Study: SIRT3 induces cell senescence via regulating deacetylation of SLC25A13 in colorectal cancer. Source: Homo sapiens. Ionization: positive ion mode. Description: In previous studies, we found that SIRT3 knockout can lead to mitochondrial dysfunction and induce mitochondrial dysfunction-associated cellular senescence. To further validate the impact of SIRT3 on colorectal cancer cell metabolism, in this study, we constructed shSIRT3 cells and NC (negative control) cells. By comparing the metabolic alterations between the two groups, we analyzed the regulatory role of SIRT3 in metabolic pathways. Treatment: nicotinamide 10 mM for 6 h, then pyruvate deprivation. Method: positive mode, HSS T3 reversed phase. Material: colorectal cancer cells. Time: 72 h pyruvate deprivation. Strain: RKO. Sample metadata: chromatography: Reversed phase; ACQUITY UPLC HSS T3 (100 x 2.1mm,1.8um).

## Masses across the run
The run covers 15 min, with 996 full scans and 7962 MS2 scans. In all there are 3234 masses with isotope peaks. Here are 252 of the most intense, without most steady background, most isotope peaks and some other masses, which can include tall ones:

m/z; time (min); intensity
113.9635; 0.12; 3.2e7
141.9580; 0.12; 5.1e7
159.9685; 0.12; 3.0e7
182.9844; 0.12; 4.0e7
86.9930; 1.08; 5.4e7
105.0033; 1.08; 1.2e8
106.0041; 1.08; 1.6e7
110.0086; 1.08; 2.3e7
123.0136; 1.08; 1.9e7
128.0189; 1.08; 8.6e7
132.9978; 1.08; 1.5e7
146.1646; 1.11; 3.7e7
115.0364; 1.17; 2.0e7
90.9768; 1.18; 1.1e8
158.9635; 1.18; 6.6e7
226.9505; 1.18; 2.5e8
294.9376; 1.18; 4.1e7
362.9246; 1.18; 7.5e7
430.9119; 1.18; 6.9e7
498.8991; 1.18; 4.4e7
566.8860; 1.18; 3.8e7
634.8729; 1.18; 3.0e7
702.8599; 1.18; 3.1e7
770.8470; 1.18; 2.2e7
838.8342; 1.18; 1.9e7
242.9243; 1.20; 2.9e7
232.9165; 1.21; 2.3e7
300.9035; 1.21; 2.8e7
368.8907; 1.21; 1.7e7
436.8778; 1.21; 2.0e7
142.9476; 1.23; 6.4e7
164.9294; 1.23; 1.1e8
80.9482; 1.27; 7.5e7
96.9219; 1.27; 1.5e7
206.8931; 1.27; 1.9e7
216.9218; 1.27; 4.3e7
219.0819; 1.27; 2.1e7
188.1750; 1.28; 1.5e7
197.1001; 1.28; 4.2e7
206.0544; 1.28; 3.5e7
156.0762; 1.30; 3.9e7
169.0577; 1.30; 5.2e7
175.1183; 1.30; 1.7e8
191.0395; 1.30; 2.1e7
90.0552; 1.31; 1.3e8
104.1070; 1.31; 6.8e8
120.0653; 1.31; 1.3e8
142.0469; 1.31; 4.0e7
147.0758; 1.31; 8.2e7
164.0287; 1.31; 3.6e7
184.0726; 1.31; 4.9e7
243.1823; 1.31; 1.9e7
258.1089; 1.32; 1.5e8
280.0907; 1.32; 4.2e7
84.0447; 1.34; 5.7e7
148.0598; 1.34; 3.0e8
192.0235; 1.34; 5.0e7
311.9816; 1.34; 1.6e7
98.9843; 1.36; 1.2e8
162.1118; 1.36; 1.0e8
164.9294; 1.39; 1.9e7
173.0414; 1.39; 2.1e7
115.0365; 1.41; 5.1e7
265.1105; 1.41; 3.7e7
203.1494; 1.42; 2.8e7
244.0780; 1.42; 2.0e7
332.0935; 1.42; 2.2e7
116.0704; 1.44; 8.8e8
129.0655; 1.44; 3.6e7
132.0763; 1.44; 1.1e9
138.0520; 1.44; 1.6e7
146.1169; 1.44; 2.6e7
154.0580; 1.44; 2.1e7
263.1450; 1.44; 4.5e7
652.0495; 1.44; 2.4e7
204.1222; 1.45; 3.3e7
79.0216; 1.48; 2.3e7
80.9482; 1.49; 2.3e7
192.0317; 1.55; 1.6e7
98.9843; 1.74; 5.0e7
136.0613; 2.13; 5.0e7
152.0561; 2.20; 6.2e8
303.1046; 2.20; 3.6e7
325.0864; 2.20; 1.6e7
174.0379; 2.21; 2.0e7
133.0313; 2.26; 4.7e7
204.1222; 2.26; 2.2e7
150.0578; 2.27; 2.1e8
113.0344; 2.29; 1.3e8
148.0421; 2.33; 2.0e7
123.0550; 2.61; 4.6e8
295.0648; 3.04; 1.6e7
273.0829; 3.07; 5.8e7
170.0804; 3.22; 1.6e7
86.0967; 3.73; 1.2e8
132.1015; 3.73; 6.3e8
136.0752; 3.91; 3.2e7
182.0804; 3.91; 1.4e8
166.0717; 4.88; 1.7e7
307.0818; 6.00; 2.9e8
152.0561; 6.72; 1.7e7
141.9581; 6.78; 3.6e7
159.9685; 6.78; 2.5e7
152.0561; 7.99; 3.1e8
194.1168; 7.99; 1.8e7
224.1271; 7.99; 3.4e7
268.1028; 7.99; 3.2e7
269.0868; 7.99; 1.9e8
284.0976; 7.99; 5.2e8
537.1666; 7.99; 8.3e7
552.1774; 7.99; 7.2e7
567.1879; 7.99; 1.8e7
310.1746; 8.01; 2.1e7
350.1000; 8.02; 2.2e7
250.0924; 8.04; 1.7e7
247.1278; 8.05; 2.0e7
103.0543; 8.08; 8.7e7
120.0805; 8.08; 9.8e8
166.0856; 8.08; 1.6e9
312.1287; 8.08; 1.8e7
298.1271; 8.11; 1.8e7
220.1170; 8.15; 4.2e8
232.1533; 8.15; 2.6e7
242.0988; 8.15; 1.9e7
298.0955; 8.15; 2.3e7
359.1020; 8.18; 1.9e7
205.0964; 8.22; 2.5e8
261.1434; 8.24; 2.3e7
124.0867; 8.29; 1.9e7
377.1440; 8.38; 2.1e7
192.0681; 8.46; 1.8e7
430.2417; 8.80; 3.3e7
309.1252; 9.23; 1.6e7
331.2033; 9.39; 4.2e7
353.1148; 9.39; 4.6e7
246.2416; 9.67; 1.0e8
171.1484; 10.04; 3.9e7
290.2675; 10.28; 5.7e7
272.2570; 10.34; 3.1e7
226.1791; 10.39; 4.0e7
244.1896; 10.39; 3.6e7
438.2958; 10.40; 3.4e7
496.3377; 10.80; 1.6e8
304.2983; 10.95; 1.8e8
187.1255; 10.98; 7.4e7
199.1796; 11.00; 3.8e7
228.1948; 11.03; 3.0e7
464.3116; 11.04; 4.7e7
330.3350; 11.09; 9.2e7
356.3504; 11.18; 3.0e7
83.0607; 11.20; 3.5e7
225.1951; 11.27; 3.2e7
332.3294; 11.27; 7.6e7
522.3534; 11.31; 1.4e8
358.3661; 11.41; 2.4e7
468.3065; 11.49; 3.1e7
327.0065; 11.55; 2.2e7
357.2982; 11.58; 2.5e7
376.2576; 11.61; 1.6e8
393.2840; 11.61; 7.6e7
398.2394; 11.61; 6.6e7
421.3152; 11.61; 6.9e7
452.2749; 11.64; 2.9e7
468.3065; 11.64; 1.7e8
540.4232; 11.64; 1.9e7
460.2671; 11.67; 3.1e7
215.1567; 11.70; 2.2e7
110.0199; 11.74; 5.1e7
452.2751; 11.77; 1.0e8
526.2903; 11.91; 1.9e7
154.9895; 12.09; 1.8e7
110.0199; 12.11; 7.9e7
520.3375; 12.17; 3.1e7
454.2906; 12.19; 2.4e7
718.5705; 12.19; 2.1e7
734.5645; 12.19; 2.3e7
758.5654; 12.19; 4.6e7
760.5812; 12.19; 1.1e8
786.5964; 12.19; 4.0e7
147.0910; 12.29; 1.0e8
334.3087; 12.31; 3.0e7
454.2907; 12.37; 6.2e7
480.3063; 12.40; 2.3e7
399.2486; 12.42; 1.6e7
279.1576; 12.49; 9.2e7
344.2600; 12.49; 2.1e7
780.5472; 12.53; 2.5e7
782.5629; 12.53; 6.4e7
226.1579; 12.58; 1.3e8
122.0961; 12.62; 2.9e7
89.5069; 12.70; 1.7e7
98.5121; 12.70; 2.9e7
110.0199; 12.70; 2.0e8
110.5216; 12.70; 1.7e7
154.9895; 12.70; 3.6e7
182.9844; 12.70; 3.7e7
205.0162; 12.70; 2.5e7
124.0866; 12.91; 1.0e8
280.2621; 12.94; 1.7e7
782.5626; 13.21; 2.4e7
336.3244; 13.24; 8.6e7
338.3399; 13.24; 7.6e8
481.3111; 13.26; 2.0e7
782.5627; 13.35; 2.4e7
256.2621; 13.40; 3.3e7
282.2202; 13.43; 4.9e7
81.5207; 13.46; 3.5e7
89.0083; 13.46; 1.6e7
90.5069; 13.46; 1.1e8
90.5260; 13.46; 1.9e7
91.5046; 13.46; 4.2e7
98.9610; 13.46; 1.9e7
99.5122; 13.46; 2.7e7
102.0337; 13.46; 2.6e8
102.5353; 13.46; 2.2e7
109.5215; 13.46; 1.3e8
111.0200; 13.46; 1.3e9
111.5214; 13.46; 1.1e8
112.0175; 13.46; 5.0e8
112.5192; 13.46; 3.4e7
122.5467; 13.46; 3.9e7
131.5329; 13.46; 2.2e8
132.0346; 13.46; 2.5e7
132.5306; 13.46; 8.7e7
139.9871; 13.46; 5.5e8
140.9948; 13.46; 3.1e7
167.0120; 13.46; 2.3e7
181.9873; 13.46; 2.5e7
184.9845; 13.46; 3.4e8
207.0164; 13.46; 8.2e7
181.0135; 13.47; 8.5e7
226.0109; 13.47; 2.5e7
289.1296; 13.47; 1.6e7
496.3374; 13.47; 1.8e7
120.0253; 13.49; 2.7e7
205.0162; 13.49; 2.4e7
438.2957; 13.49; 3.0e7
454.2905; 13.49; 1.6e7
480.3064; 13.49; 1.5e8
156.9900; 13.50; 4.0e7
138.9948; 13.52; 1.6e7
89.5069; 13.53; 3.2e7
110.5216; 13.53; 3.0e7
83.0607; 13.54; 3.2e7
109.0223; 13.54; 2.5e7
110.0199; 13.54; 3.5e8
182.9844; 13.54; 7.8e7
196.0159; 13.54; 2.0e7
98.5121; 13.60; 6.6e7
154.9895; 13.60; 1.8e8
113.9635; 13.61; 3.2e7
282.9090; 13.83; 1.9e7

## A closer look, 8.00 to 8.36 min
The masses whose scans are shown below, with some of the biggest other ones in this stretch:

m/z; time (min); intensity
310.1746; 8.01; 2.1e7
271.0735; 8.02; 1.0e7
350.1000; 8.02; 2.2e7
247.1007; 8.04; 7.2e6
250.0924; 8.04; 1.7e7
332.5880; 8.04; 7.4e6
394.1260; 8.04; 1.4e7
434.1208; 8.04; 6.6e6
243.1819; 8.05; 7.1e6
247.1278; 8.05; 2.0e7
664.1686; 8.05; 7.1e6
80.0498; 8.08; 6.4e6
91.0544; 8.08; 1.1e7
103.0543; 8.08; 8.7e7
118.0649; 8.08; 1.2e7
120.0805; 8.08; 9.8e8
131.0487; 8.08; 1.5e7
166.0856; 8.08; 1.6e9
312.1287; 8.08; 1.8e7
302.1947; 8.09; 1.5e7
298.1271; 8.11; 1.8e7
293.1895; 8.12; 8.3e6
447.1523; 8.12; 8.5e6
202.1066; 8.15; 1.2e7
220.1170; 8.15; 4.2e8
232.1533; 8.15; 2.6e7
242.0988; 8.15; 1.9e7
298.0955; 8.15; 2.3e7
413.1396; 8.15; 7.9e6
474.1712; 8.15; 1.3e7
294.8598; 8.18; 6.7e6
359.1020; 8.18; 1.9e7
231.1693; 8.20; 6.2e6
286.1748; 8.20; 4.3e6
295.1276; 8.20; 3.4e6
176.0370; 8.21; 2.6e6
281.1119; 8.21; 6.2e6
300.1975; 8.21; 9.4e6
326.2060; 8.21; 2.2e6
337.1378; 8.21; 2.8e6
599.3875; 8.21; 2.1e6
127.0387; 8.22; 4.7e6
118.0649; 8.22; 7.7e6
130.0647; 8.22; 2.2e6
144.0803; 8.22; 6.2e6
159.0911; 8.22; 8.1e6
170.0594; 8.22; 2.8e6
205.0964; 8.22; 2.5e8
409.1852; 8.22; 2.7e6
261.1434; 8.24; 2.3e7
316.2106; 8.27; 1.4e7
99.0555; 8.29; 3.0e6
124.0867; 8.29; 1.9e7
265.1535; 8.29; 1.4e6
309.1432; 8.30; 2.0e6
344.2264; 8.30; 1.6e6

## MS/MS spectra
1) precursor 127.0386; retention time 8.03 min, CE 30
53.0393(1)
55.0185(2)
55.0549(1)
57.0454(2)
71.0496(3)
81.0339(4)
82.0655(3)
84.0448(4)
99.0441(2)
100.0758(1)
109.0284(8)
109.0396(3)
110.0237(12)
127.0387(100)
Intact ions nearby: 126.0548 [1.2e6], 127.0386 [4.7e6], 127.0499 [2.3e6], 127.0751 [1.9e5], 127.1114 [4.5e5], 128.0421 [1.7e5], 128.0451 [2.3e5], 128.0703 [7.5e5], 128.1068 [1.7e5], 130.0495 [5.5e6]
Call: The ion is C6H7O3+.

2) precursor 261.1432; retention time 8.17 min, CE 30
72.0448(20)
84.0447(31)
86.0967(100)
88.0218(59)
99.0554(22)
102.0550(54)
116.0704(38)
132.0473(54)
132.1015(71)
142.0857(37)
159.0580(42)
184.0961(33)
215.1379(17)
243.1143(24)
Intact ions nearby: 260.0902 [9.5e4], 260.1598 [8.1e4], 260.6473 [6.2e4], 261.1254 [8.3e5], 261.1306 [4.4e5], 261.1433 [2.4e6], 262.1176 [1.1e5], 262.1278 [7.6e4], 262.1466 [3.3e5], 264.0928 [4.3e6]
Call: Likely gamma-Glutamylleucine, CC(C)CC(NC(=O)CCC(N)C(=O)O)C(=O)O or a close isomer (C11H20N2O5, [M+H]+).
Possible structures for C11H20N2O5 [M+H]+ (probability): 0.35 gamma-Glutamylleucine, CC(C)CC(NC(=O)CCC(N)C(=O)O)C(=O)O; 0.13 gamma-Glu-Ile, CCC(C)C(NC(=O)CCC(N)C(=O)O)C(=O)O; 0.05 Glu-Leu, CC(C)CC(NC(=O)C(N)CCC(=O)O)C(=O)O; 0.04 2-[[(4S)-4-amino-4-carboxybutanoyl]amino]hexanoic acid, CCCCC(NC(=O)CCC(N)C(=O)O)C(=O)O; 0.43 something else
Peaks: m/z 72.0448 C3H6NO+ (C8H15NO4 lost); m/z 84.0447 C4H6NO+ (C7H15NO4 lost); m/z 86.0967 C5H12N+ (C6H9NO5 lost); m/z 99.0554 C4H7N2O+ (C7H14O4 lost); m/z 102.0550 C4H8NO2+ (C7H13NO3 lost); m/z 116.0704 C5H10NO2+ (C6H11NO3 lost); m/z 132.1015 C6H14NO2+ (C5H7NO3 lost); m/z 142.0857 C7H12NO2+ (C4H9NO3 lost); m/z 184.0961 C9H14NO3+ (C2H7NO2 lost)

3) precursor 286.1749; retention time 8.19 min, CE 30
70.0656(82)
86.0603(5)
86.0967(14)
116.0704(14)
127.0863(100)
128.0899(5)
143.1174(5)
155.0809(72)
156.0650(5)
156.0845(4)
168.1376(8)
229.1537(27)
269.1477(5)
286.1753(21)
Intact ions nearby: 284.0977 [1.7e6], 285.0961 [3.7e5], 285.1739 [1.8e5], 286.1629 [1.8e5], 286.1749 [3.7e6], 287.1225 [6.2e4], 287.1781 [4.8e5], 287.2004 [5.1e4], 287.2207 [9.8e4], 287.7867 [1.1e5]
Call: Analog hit: diprotin A | CCC(C)C(N)C(=O)N1CCCC1C(=O)NC(C(=O)O)C(C)CC | [M+H]+ | delta -56.0626 | -C4H8. 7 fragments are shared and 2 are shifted. That gives C13H23N3O4 ([M+H]+). Treat the relationship as a lead only.
Peaks: m/z 70.0656 C4H8N+; m/z 86.0967 C5H12N+; m/z 116.0704 C5H10NO2+ (C8H14N2O2 lost); m/z 127.0863 C6H11N2O+ (C7H13NO3 lost); m/z 155.0809 C7H11N2O2+ (C6H13NO2 lost); m/z 229.1537 C11H21N2O3+ (C2H3NO lost); m/z 286.1753 C13H24N3O4+ precursor

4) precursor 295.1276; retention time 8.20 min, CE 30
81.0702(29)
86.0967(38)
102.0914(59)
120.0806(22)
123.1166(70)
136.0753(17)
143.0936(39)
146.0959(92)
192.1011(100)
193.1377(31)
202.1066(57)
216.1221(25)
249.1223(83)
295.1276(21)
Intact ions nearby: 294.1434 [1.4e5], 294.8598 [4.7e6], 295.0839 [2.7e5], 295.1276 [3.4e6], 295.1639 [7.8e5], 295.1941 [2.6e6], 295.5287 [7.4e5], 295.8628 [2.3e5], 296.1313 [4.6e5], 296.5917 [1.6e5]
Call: Likely formula C14H18N2O5 ([M+H]+, ion C14H19N2O5+). Likely class: Carboxylic acids and derivatives.
Possible structures for C14H18N2O5 [M+H]+ (probability): 0.16 CC(NC(Cc1ccccc1)C(=O)O)C(=O)NCC(=O)O (in silico); 0.06 CC(NC(Cc1ccccc1)C(=O)NCC(=O)O)C(=O)O; 0.78 something else
Peaks: m/z 81.0702 C6H9+; m/z 86.0967 C5H12N+; m/z 102.0914 C5H12NO+ (C9H7NO4 lost); m/z 120.0806 C8H10N+ (C6H9NO5 lost); m/z 123.1166 C9H15+ (C5H4N2O5 lost); m/z 136.0753 C8H10NO+ (C6H9NO4 lost); m/z 146.0959 C10H12N+ (C4H7NO5 lost); m/z 192.1011 C11H14NO2+ (C3H5NO3 lost); m/z 202.1066 C9H16NO4+ (C5H3NO lost); m/z 249.1223 C13H17N2O3+ (CH2O2 lost); m/z 295.1276 C14H19N2O5+ precursor

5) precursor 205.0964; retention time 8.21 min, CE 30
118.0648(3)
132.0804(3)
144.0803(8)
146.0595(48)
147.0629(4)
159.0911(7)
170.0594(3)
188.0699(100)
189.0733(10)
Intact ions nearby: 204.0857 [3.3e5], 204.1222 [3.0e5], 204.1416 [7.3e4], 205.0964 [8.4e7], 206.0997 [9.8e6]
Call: [M+H]+, C11H12N2O2, c12ccccc1c(CC(N)C(=O)O)c[nH]2, Tryptophan [level 2] Ambiguous: O=C(O)CNCc1c[nH]c2ccccc12 fits too.
Peaks: m/z 118.0648 C8H8N+ (C3H5NO2 lost); m/z 132.0804 C9H10N+ (C2H3NO2 lost); m/z 144.0803 C10H10N+ (CH3NO2 lost); m/z 146.0595 C9H8NO+ (C2H5NO lost); m/z 159.0911 C10H11N2+ (CH2O2 lost); m/z 170.0594 C11H8NO+ (H2O + NH3 lost); m/z 188.0699 C11H10NO2+ (NH3 lost)

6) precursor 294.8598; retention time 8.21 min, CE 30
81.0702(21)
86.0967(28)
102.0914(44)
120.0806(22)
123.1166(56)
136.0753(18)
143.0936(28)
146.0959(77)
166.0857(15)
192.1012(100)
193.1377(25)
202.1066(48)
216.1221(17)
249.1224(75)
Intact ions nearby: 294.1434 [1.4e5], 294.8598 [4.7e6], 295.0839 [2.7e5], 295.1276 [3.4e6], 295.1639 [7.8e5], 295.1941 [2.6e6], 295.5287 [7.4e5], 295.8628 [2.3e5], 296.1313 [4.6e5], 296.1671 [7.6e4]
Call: Reads as multiply charged ion. Another ion of the same compound would help confirm this. The spectrum may be mixed.

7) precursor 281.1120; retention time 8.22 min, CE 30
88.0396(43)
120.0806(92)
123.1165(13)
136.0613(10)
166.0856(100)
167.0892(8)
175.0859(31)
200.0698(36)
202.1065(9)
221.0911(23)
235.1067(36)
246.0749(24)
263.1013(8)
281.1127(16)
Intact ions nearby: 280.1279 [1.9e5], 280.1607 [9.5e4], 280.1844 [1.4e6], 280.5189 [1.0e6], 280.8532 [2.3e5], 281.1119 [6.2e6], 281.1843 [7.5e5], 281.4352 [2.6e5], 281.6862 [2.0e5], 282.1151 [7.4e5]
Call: Putatively Asp-Phe (C13H16N2O5, [M+H]+): NC(CC(=O)O)C(=O)NC(Cc1ccccc1)C(=O)O.
Peaks: m/z 88.0396 C3H6NO2+ (C10H11NO3 lost); m/z 120.0806 C8H10N+ phenylalanine immonium; m/z 166.0856 C9H12NO2+ (*NC(Cc1ccccc1)C(=O)O); m/z 175.0859 C10H11N2O+ (C3H6O4 lost); m/z 200.0698 C12H10NO2+; m/z 221.0911 C11H13N2O3+ (*C(N)C(=O)NC(Cc1ccccc1)C(=O)O); m/z 235.1067 C12H15N2O3+ (CH2O2 lost); m/z 281.1127 C13H17N2O5+ precursor

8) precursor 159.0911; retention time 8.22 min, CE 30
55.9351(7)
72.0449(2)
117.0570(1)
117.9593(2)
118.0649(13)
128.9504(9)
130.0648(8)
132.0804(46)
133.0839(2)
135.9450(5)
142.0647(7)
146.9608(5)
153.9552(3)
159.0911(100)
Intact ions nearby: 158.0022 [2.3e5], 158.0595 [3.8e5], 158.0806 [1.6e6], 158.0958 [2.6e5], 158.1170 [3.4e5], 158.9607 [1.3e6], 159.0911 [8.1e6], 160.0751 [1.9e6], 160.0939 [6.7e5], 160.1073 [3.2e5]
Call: The ion is C10H11N2+.
Peaks: m/z 118.0649 C8H8N+ (C2H3N lost); m/z 130.0648 C9H8N+ (CH3N lost); m/z 132.0804 C9H10N+ (HCN lost); m/z 142.0647 C10H8N+ (NH3 lost); m/z 159.0911 C10H11N2+ precursor

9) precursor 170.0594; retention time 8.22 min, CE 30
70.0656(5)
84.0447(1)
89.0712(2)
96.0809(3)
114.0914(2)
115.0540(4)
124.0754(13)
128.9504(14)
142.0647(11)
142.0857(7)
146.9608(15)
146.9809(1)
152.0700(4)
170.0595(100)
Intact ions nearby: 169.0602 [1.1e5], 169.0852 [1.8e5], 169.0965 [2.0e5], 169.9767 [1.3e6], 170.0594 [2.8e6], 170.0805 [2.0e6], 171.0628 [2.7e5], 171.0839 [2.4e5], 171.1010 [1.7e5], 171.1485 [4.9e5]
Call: The ion is C11H8NO+. Possibly formed in the source. The spectrum may be mixed.

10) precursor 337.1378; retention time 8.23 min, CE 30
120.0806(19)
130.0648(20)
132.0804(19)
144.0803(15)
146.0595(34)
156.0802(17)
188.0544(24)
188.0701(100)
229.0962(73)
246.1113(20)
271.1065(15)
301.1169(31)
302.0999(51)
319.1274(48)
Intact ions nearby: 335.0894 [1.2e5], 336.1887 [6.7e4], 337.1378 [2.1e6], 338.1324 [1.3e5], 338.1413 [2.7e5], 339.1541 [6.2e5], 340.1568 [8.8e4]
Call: Likely formula C16H20N2O6 ([M+H]+, ion C16H21N2O6+).
Possible structures for C16H20N2O6 [M+H]+ (probability): 0.08 NC(Cc1cn(C2OCC(O)C(O)C2O)c2ccccc12)C(=O)O; 0.08 NC(Cc1c(C2OCC(O)C(O)C2O)[nH]c2ccccc12)C(=O)O; 0.05 NC(Cc1cn(C2OC(CO)C(O)C2O)c2ccccc12)C(=O)O (in silico); 0.05 O=C(O)C1Cc2c([nH]c3ccccc23)C(C(O)C(O)C(O)CO)N1; 0.74 something else
Peaks: m/z 120.0806 C8H10N+; m/z 130.0648 C9H8N+; m/z 132.0804 C9H10N+; m/z 144.0803 C10H10N+ (C6H11NO6 lost); m/z 146.0595 C9H8NO+ (C7H13NO5 lost); m/z 156.0802 C11H10N+ (C5H11NO6 lost); m/z 188.0544 C7H10NO5+ (C9H11NO lost); m/z 188.0701 C11H10NO2+ (C5H11NO4 lost); m/z 229.0962 C13H13N2O2+ (C3H8O4 lost)

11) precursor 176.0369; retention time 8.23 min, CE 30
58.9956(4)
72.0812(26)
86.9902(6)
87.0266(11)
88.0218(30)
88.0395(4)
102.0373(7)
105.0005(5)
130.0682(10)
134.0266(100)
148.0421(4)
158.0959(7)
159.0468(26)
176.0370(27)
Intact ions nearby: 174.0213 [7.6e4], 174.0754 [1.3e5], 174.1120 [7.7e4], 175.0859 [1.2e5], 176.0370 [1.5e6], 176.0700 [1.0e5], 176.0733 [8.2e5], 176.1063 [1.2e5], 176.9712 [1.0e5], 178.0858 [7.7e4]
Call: Best ion formula, uncertain: C6H10NO3S+.
Peaks: m/z 72.0812 C4H10N+ (C2O3S lost); m/z 86.9902 C3H3OS+ (C3H7NO2 lost); m/z 87.0266 C4H7S+ (C2H3NO3 lost); m/z 88.0218 C3H6NS+ (C3H4O3 lost); m/z 88.0395 C3H6NO2+ (C3H4OS lost); m/z 102.0373 C4H8NS+ (C2H2O3 lost); m/z 105.0005 C3H5O2S+ (C3H5NO lost); m/z 134.0266 C4H8NO2S+ (C2H2O lost); m/z 176.0370 C6H10NO3S+ precursor

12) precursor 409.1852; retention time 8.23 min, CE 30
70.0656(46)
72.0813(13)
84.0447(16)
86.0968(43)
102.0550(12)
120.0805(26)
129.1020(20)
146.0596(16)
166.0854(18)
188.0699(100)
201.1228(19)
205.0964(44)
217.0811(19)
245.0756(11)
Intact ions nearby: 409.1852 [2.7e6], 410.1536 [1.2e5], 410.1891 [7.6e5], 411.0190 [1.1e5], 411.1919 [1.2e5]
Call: Comes out with scan 5, and together they fit one molecule, C11H12N2O2, as [M+H]+ there and [2M+H]+ here. The ion is then C22H25N4O4+.
Possible structures (probability): 0.25 Tryptophan, NC(Cc1c[nH]c2ccccc12)C(=O)O as [2M+H]+; 0.09 NCC(=O)NC(Cc1ccccc1)C(=O)NC(Cc1c[nH]c2ccccc12)C(=O)O as [M+H]+; 0.66 something else
Peaks: m/z 70.0656 C4H8N+; m/z 72.0813 C4H10N+; m/z 84.0447 C4H6NO+; m/z 86.0968 C5H12N+; m/z 102.0550 C4H8NO2+; m/z 120.0805 C8H10N+; m/z 129.1020 C6H13N2O+; m/z 146.0596 C9H8NO+; m/z 166.0854 C9H12NO2+; m/z 188.0699 C11H10NO2+; m/z 201.1228 C9H17N2O3+; m/z 205.0964 C11H13N2O2+

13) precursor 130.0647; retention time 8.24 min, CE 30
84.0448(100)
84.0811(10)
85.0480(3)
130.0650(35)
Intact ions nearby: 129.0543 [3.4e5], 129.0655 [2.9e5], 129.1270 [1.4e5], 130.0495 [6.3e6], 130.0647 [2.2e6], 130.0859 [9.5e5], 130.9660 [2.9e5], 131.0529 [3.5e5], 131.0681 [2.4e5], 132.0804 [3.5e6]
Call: Comes out with scan 10, whose fragments include this mass, so it may be a piece broken off in the ion source. From this scan alone: Best ion formula, uncertain: C9H8N+. Possibly formed in the source. Much of the strong signal is not assigned to this ion. The spectrum may be mixed.

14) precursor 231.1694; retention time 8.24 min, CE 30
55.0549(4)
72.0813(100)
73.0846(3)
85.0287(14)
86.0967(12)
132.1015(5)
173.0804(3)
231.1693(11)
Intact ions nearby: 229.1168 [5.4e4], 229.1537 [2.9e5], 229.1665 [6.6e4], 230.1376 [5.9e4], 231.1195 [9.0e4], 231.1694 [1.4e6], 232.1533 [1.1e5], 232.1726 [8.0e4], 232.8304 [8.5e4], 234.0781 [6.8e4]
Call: Putatively ValylIsoleucine (C11H22N2O3, [M+H]+): CC(CC)C(NC(=O)C(N)C(C)C)C(=O)O Isomers are not excluded.
Peaks: m/z 55.0549 C4H7+ (C7H16N2O3 lost); m/z 72.0813 C4H10N+ (C7H13NO3 lost); m/z 86.0967 C5H12N+ (C6H11NO3 lost); m/z 132.1015 C6H14NO2+ (C5H9NO lost); m/z 231.1693 C11H23N2O3+ precursor

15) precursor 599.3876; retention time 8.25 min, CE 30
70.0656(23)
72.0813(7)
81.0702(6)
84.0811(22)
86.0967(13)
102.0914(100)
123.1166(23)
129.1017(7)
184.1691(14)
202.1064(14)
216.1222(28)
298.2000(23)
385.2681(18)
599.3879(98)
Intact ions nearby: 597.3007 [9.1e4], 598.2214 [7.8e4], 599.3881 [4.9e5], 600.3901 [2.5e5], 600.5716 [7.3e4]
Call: Candidate ion formulas, none certain: C31H55N2O9+, score 0.58. Assuming C31H55N2O9+: fragment formulas: 385.2681 C20H37N2O5+, 298.2000 C16H28NO4+, 216.1222 C10H18NO4+, 202.1064 C9H16NO4+, 184.1691 C11H22NO+, 129.1017 C6H13N2O+, 123.1166 C9H15+, 102.0914 C5H12NO+, 86.0967 C5H12N+, 84.0811 C5H10N+, 81.0702 C6H9+, 72.0813 C4H10N+, 70.0656 C4H8N+.

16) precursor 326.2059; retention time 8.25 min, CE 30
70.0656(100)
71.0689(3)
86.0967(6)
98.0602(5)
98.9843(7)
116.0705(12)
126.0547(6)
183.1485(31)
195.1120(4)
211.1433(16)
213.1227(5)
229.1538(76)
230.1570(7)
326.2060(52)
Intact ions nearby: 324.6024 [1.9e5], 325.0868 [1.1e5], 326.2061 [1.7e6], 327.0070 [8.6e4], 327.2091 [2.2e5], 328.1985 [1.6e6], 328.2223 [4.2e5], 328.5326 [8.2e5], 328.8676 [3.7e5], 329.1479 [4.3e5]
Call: Likely formula C16H27N3O4 ([M+H]+, ion C16H28N3O4+).
Possible structures for C16H27N3O4 [M+H]+ (probability): 0.15 Pro-Ile-Pro, CCC(C)C(NC(=O)C1CCCN1)C(=O)N1CCCC1C(=O)O; 0.08 Ile-Pro-Pro, CCC(C)C(N)C(=O)N1CCCC1C(=O)N1CCCC1C(=O)O; 0.07 Pro-Leu-Pro, CC(C)CC(NC(=O)C1CCCN1)C(=O)N1CCCC1C(=O)O; 0.70 something else
Peaks: m/z 70.0656 C4H8N+; m/z 86.0967 C5H12N+; m/z 98.0602 C5H8NO+; m/z 116.0705 C5H10NO2+; m/z 126.0547 C6H8NO2+; m/z 183.1485 C10H19N2O+ (C6H9NO3 lost); m/z 195.1120 C10H15N2O2+ (C6H13NO2 lost); m/z 211.1433 C11H19N2O2+ (C5H9NO2 lost); m/z 213.1227 C10H17N2O3+ (C6H11NO lost); m/z 229.1538 C11H21N2O3+ (C5H7NO lost); m/z 326.2060 C16H28N3O4+ precursor

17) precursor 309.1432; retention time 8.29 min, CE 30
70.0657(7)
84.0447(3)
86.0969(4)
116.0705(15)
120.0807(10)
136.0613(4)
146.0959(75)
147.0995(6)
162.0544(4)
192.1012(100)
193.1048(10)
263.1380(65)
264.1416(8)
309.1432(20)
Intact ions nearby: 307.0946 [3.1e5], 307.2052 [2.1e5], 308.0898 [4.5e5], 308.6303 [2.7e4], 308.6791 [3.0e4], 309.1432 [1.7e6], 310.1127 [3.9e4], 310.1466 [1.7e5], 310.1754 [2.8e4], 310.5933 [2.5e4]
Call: Likely formula C15H20N2O5 ([M+H]+, ion C15H21N2O5+).
Possible structures for C15H20N2O5 [M+H]+ (probability): 0.19 CC(NC(=O)C(C)NC(Cc1ccccc1)C(=O)O)C(=O)O (in silico); 0.04 CC(NC(=O)C(Cc1ccccc1)NC(C)C(=O)O)C(=O)O (in silico); 0.77 something else
Peaks: m/z 70.0657 C4H8N+; m/z 116.0705 C5H10NO2+ (C10H11NO3 lost); m/z 120.0807 C8H10N+ (C7H11NO5 lost); m/z 136.0613 C4H10NO4+ (C11H11NO lost); m/z 146.0959 C10H12N+ (C5H9NO5 lost); m/z 162.0544 C9H8NO2+ (C6H13NO3 lost); m/z 192.1012 C11H14NO2+ (C4H7NO3 lost); m/z 263.1380 C14H19N2O3+ (CH2O2 lost); m/z 309.1432 C15H21N2O5+ precursor

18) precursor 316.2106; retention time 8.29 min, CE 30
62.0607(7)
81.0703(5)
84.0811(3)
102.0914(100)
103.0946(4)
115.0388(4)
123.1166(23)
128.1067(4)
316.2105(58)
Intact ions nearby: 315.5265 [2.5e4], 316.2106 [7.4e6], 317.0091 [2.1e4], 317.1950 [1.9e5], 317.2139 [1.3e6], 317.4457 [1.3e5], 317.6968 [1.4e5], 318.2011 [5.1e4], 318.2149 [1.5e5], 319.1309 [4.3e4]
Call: Likely formula C16H29NO5 ([M+H]+, ion C16H30NO5+).
Possible structures for C16H29NO5 [M+H]+ (probability): 0.11 COC(=O)CCC(=O)OCCN1C(C)(C)CC(O)CC1(C)C; 0.03 CC1(C)CC(OC(=O)CCCC(=O)O)CC(C)(C)N1CCO (in silico); 0.03 COC(=O)CCC(=O)OC1CC(C)(C)N(CCO)C(C)(C)C1 (in silico); 0.83 something else
Peaks: m/z 62.0607 C2H8NO+; m/z 81.0703 C6H9+; m/z 102.0914 C5H12NO+; m/z 123.1166 C9H15+ (C7H15NO5 lost); m/z 316.2105 C16H30NO5+ precursor

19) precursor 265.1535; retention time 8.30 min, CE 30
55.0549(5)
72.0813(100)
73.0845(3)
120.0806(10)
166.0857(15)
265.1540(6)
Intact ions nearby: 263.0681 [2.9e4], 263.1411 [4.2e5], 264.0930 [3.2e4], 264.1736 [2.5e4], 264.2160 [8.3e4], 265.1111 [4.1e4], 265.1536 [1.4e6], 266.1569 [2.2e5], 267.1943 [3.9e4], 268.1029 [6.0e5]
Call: Putatively Valylphenylalanine (C14H20N2O3, [M+H]+): c1ccc(CC(NC(=O)C(N)C(C)C)C(=O)O)cc1.
Peaks: m/z 55.0549 C4H7+; m/z 72.0813 C4H10N+ valine immonium; m/z 120.0806 C8H10N+ phenylalanine immonium; m/z 166.0857 C9H12NO2+ (*NC(Cc1ccccc1)C(=O)O); m/z 265.1540 C14H21N2O3+ precursor

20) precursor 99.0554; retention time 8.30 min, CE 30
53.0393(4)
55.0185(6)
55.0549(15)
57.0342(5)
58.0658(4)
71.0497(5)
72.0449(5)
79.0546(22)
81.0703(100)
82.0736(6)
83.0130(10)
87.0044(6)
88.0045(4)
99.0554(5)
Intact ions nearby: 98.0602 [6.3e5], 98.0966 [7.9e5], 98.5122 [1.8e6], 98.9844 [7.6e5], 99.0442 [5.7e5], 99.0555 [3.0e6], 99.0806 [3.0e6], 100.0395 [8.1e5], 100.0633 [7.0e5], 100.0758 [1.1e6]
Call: Low-mass fragments fit 72.0449 C3H6NO+, 71.0497 C4H7O+. The spectrum may be mixed.

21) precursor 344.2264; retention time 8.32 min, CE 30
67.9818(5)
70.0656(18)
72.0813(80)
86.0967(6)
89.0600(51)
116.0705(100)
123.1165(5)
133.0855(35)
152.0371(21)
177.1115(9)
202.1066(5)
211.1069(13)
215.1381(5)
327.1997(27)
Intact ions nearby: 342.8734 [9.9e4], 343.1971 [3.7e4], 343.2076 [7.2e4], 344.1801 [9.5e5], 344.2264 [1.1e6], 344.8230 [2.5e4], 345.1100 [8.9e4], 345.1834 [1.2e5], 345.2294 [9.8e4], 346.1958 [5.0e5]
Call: The ion is C14H34NO8+.
Peaks: m/z 89.0600 C4H9O2+; m/z 123.1165 C9H15+; m/z 133.0855 C6H13O3+; m/z 177.1115 C8H17O4+

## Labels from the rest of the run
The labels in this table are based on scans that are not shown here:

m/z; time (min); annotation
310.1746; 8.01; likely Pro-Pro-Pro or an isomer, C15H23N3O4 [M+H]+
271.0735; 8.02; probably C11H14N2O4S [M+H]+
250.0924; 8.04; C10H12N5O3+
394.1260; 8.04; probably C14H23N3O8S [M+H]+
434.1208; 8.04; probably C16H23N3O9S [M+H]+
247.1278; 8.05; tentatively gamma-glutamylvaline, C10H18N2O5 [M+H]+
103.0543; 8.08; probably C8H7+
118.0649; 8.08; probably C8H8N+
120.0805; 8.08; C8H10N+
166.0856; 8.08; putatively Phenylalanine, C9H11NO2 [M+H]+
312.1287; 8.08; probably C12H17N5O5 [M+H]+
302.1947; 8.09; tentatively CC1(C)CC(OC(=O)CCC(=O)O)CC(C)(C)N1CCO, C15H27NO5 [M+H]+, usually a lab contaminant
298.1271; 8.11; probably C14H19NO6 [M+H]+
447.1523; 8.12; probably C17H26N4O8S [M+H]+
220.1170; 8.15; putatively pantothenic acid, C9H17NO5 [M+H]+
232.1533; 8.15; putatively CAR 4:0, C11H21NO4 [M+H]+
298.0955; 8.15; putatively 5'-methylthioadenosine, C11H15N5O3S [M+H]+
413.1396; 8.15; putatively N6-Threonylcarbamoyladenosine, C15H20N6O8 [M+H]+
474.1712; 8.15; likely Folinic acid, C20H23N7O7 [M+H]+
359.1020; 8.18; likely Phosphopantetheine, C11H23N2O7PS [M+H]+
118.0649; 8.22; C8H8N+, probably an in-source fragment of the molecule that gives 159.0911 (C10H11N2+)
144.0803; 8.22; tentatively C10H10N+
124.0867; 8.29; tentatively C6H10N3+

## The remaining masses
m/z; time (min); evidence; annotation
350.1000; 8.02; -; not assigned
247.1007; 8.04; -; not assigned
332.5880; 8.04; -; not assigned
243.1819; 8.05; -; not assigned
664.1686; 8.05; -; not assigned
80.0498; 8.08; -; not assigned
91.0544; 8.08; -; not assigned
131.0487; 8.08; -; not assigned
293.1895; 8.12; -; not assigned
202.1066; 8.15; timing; probably [M+H-H2O]+ of the molecule that gives 220.1170 (putatively pantothenic acid)
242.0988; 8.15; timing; probably [M+Na]+ of the molecule that gives 220.1170 (putatively pantothenic acid)
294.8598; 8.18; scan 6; probably a multiply charged ion
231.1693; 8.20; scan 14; putatively ValylIsoleucine or an isomer, C11H22N2O3 [M+H]+
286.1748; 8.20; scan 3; probably C13H23N3O4 [M+H]+
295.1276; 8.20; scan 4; probably C14H18N2O5 [M+H]+
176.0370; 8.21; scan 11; tentatively C6H10NO3S+
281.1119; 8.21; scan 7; putatively Asp-Phe, C13H16N2O5 [M+H]+
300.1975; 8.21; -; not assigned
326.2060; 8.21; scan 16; probably C16H27N3O4 [M+H]+
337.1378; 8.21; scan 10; probably C16H20N2O6 [M+H]+
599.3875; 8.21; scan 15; not assigned
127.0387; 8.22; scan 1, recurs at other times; probably C6H7O3+ (perhaps background, or a peak's tail)
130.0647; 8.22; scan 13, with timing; C9H8N+, probably an in-source fragment of the molecule that gives 337.1378 (C16H20N2O6)
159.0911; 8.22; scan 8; C10H11N2+
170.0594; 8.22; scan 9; probably C11H8NO+ (the spectrum may be mixed)
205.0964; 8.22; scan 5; putatively Tryptophan or an isomer, C11H12N2O2 [M+H]+
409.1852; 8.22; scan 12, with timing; probably [2M+H]+ of the molecule that gives 205.0964 (putatively Tryptophan or an isomer)
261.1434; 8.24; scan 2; likely gamma-Glutamylleucine or an isomer, C11H20N2O5 [M+H]+
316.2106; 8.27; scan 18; probably C16H29NO5 [M+H]+
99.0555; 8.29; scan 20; not assigned
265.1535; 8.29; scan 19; putatively Valylphenylalanine, C14H20N2O3 [M+H]+
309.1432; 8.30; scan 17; probably C15H20N2O5 [M+H]+
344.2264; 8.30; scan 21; C14H34NO8+

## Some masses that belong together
- At 8.15 min, 3 masses probably come from one molecule, putatively pantothenic acid (C9H17NO5): 220.1170 [M+H]+, 242.0988 [M+Na]+ and 202.1066 [M+H-H2O]+.
- At 8.21 min, 2 masses probably come from one molecule, C16H20N2O6: 337.1378 [M+H]+ and 130.0647 fragment.
- At 8.22 min, 2 masses probably come from one molecule, putatively Tryptophan or an isomer (C11H12N2O2): 205.0964 [M+H]+ and 409.1852 [2M+H]+.